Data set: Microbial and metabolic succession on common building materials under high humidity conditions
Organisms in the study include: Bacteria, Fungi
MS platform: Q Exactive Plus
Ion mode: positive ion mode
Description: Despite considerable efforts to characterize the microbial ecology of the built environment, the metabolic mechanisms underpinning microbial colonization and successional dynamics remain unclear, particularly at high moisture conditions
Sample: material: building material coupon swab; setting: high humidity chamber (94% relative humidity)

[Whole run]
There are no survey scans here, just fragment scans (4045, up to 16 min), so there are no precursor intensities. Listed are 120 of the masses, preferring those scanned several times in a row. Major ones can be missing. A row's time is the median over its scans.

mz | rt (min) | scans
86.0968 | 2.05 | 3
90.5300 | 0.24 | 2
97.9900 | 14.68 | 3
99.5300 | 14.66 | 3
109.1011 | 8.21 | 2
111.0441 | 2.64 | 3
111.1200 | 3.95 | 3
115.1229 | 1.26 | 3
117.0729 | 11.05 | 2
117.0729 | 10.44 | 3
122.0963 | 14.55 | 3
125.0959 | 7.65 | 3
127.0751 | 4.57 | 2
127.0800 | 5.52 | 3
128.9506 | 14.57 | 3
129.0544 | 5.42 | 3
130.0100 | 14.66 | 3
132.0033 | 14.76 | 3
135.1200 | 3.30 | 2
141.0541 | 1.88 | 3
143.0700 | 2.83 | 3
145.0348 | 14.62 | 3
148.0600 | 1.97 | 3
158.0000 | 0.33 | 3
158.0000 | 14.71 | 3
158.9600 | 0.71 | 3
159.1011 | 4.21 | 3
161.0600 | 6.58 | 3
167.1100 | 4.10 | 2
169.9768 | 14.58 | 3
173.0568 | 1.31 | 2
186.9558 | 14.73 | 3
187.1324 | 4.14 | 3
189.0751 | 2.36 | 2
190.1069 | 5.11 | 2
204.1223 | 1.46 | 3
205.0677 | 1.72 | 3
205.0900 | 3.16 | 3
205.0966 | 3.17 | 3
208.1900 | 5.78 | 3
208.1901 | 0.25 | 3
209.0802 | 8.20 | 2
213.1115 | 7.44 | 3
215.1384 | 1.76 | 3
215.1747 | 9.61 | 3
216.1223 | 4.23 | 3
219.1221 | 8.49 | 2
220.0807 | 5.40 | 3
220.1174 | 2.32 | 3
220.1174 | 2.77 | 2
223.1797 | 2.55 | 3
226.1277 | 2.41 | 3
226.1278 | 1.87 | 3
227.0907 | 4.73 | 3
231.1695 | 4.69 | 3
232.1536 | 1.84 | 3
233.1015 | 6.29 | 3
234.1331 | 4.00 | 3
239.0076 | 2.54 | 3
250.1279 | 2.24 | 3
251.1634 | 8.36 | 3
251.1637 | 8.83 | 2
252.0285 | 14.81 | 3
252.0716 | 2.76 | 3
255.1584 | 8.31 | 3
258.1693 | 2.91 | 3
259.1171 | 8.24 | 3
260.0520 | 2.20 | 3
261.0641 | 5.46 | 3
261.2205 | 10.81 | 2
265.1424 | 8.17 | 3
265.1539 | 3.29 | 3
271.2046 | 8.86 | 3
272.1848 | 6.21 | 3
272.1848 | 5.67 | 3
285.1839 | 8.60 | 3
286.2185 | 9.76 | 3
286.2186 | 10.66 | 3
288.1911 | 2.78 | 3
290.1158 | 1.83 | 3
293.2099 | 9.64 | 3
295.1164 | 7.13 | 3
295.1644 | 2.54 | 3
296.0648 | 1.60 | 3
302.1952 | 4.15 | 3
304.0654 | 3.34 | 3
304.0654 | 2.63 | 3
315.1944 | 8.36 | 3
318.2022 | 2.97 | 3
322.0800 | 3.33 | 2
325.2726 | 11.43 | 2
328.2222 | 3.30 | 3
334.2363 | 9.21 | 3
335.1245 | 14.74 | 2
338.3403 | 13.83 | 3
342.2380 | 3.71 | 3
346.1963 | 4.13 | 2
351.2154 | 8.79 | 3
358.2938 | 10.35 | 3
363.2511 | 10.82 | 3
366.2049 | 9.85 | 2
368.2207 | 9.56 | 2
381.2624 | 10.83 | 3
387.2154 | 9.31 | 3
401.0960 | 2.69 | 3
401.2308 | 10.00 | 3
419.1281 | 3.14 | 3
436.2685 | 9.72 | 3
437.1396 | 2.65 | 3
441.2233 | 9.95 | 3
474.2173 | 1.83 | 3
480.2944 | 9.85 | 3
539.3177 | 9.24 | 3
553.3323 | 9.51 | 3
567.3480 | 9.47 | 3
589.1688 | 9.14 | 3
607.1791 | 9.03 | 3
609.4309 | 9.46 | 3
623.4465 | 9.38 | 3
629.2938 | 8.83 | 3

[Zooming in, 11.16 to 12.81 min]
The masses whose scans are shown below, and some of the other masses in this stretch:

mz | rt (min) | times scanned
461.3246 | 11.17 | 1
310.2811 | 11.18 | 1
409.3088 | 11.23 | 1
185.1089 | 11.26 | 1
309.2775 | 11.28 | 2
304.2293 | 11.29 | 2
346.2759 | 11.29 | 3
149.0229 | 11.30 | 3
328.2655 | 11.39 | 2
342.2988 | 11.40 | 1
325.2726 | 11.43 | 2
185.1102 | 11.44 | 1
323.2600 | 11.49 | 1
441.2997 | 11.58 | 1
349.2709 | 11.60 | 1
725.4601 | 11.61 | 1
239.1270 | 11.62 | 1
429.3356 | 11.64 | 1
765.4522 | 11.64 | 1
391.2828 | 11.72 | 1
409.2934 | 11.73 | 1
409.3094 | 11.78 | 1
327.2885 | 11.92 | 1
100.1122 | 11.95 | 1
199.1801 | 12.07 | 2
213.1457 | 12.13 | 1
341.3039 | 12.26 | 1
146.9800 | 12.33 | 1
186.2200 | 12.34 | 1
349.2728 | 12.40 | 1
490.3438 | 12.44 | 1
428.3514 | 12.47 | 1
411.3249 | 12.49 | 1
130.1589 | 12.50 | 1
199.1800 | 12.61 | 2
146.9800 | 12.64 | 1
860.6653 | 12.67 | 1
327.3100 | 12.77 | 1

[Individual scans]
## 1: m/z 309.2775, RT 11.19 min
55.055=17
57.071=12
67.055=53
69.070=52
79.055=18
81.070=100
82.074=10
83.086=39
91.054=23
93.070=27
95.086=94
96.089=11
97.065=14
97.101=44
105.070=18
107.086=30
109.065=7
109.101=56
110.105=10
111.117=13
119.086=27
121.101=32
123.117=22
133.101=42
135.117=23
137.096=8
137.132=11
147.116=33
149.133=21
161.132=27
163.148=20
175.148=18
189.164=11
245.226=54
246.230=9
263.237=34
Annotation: Composition C20H37O2+; not identified further. Confidence 1.00. Class: Fatty Acyls.

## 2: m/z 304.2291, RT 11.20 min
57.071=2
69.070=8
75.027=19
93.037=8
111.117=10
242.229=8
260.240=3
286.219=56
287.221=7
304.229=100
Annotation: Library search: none. Candidate ion formulas, none certain: C16H34NO2S+ 0.51. Top candidate: [M+H]+ of C16H33NO2S. Losses from the precursor: H2O to 286.219. By mass alone: 111.117 C8H15+, 69.070 C5H9+.

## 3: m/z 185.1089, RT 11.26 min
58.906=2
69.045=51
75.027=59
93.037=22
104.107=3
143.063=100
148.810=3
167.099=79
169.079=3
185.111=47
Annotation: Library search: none. No confident formula. Losses from the precursor: H2O to 167.099, C3H6 to 143.063.

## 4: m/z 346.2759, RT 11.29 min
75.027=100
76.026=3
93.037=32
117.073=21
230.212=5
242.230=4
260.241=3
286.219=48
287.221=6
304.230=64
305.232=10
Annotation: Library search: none. Candidate ion formulas, none certain: C19H40NO2S+ 0.20. Losses from the precursor: C3H6 to 304.230.

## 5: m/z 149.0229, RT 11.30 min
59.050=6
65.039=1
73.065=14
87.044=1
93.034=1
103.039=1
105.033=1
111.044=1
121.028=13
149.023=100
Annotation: Composition C8H5O3+; not identified further.

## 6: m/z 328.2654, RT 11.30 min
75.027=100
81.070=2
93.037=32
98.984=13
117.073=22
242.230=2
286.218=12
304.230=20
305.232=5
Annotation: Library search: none. Candidate ion formulas, none certain: C19H38NOS+ 0.43.

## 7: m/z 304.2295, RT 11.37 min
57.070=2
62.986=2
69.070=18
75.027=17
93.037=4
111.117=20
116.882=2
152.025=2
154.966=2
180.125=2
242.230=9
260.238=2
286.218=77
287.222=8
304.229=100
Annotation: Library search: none. No confident formula. By mass alone: 111.117 C8H15+, 69.070 C5H9+.

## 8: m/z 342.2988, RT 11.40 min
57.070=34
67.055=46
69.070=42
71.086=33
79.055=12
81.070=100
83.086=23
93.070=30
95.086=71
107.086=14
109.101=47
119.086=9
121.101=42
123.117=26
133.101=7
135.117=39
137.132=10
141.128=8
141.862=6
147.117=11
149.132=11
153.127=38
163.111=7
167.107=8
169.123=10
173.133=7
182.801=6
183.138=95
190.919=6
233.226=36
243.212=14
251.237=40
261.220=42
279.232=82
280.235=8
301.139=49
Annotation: Composition C20H40NO3+; not identified further. Confidence 0.93.

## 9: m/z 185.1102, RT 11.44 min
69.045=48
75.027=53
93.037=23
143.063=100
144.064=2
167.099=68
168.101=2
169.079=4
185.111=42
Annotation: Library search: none. No confident formula. Losses from the precursor: H2O to 167.099, C3H6 to 143.063. By mass alone: 69.045 C3H5N2+.

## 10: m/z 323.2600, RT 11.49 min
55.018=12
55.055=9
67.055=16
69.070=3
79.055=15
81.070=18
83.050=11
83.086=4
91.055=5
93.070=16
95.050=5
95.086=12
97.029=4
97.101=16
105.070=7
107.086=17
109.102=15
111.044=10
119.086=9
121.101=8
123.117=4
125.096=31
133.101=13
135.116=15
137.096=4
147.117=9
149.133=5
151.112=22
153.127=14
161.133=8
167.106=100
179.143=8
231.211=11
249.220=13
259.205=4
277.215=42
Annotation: Ion formula probably C20H35O3+. Confidence 0.76.

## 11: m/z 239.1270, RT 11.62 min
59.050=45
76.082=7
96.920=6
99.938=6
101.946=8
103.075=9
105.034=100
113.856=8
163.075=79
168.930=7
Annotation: Ion formula probably C13H19O4+. This spectrum alone may not be enough to confirm it. Confidence 0.72.

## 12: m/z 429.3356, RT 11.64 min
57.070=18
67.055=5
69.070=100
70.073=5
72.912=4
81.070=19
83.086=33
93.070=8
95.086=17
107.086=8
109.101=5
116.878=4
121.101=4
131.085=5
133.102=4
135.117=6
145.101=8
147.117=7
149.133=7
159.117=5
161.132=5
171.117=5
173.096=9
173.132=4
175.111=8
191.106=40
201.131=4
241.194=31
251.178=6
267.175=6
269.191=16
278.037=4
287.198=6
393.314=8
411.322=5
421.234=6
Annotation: [M+H]+ of C28H44O3. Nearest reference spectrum Ergosterol peroxide, C(=CC(C)C(C)C)C(C)C1CCC2C1(C)CCC1C23C=CC2(CC(O)CCC12C)OO3; the fit is partial, so an isomer is as likely.

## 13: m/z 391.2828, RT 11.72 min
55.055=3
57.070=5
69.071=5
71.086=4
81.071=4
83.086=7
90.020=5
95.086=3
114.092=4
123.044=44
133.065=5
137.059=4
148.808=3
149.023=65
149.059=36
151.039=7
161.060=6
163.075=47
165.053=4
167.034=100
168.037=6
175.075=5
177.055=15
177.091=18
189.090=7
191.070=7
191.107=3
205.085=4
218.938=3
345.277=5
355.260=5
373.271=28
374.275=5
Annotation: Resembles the [M+H]+ spectrum of Ginkgolic acid ii (CCCCCCC=CCCCCCCCCCc1cccc(O)c1C(=O)O, m/z 375.2894); the precursor differs by +O. Formula C24H38O4, [M+H]+. Likely change: an extra oxygen (hydroxylated or oxidized form). The link is tentative.

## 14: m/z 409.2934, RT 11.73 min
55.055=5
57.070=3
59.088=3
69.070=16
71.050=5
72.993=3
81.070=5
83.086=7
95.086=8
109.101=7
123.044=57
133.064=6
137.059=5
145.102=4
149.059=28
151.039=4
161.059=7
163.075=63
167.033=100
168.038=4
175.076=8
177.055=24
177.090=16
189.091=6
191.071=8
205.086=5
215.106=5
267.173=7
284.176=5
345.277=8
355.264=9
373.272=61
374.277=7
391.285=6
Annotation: [M+H]+ of C24H40O5; a weak lead is Penixylarin C, CCCCCC(O)CCCCCCCCCCCc1cc(O)cc(O)c1C(=O)O or something close to it. Confidence 0.51.
Chance of each structure for C24H40O5 [M+H]+:
- Penixylarin C, CCCCCC(O)CCCCCCCCCCCc1cc(O)cc(O)c1C(=O)O, p=0.16
- 3,5-dihydroxy-7-(15-hydroxyheptadecyl)benzoic acid, CCC(O)CCCCCCCCCCCCCCc1cc(O)cc(O)c1C(=O)O, p=0.11
- 3,5-dihydroxy-7-(16-hydroxyheptadecyl)benzoic acid, CC(O)CCCCCCCCCCCCCCCc1cc(O)cc(O)c1C(=O)O, p=0.08
- not listed, p=0.65

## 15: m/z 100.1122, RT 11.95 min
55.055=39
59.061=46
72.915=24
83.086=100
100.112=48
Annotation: Composition C6H14N+; not identified further. Confidence 1.00.

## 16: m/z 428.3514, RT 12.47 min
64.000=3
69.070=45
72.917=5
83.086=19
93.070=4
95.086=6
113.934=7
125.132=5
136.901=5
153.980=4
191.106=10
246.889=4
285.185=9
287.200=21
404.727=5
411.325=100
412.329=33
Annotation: Composition C28H46NO2+; not identified further. Confidence 0.97.

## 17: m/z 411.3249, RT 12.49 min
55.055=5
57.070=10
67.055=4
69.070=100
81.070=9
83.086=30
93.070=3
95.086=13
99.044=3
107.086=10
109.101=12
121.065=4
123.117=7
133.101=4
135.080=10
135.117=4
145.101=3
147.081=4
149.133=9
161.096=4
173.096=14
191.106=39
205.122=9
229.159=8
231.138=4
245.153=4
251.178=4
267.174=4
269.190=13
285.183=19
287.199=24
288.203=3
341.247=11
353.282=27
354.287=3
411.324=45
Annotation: Composition C28H43O2+; not identified further. Confidence 1.00. Class: Steroids and steroid derivatives.

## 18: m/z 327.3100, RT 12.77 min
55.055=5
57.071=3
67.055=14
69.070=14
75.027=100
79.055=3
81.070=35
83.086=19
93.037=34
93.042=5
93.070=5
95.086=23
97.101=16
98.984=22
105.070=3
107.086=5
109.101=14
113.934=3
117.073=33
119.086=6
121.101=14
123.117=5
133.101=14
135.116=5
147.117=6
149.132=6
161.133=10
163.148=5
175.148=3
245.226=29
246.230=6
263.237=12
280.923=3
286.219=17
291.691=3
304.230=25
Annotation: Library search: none. No confident formula. By mass alone: 121.101 C9H13+, 97.101 C7H13+, 95.086 C7H11+, 83.086 C6H11+, 81.070 C6H9+.

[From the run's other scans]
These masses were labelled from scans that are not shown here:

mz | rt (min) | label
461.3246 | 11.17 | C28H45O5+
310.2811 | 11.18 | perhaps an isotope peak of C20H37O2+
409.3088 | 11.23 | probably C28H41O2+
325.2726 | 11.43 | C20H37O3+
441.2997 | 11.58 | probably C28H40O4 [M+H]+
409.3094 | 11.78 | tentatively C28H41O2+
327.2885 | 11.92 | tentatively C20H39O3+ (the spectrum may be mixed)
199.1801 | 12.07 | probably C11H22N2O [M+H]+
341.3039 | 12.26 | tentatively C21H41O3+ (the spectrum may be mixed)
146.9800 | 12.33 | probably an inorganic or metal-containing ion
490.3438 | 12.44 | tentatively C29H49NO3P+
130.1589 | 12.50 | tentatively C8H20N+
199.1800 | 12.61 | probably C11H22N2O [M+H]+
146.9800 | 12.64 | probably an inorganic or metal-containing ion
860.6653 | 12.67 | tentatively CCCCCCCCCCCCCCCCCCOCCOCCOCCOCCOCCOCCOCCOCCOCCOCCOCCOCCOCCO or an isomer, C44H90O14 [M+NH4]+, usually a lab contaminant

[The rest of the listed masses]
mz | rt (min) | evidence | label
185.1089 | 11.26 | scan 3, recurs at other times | no label (perhaps background, or a peak's tail)
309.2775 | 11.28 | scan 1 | C20H37O2+
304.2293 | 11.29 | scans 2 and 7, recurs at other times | no label (perhaps background, or a peak's tail)
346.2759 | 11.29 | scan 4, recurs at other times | no label (perhaps background, or a peak's tail)
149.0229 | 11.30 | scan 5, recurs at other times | probably C8H5O3+ (perhaps background, or a peak's tail)
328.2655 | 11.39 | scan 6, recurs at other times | no label (perhaps background, or a peak's tail)
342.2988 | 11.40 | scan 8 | C20H40NO3+
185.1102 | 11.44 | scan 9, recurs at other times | no label (perhaps background, or a peak's tail)
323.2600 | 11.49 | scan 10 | tentatively C20H35O3+
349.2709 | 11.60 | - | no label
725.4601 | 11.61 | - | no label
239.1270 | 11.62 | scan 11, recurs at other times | tentatively C13H19O4+ (perhaps background, or a peak's tail)
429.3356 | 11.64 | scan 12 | tentatively Ergosterol peroxide or an isomer, C28H44O3 [M+H]+
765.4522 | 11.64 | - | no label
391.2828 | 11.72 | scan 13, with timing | probably [M+H-H2O]+ of the molecule that gives 409.2934 (tentatively Penixylarin C or an isomer)
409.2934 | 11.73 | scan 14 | tentatively Penixylarin C or an isomer, C24H40O5 [M+H]+
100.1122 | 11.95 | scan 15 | C6H14N+
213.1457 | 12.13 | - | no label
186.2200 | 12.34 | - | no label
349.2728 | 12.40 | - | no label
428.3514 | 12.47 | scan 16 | C28H46NO2+
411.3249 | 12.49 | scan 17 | C28H43O2+
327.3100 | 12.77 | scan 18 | no label

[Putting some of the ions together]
- At 11.73 min, 2 masses probably come from one molecule, tentatively Penixylarin C or an isomer (C24H40O5): 409.2934 [M+H]+ and 391.2828 [M+H-H2O]+.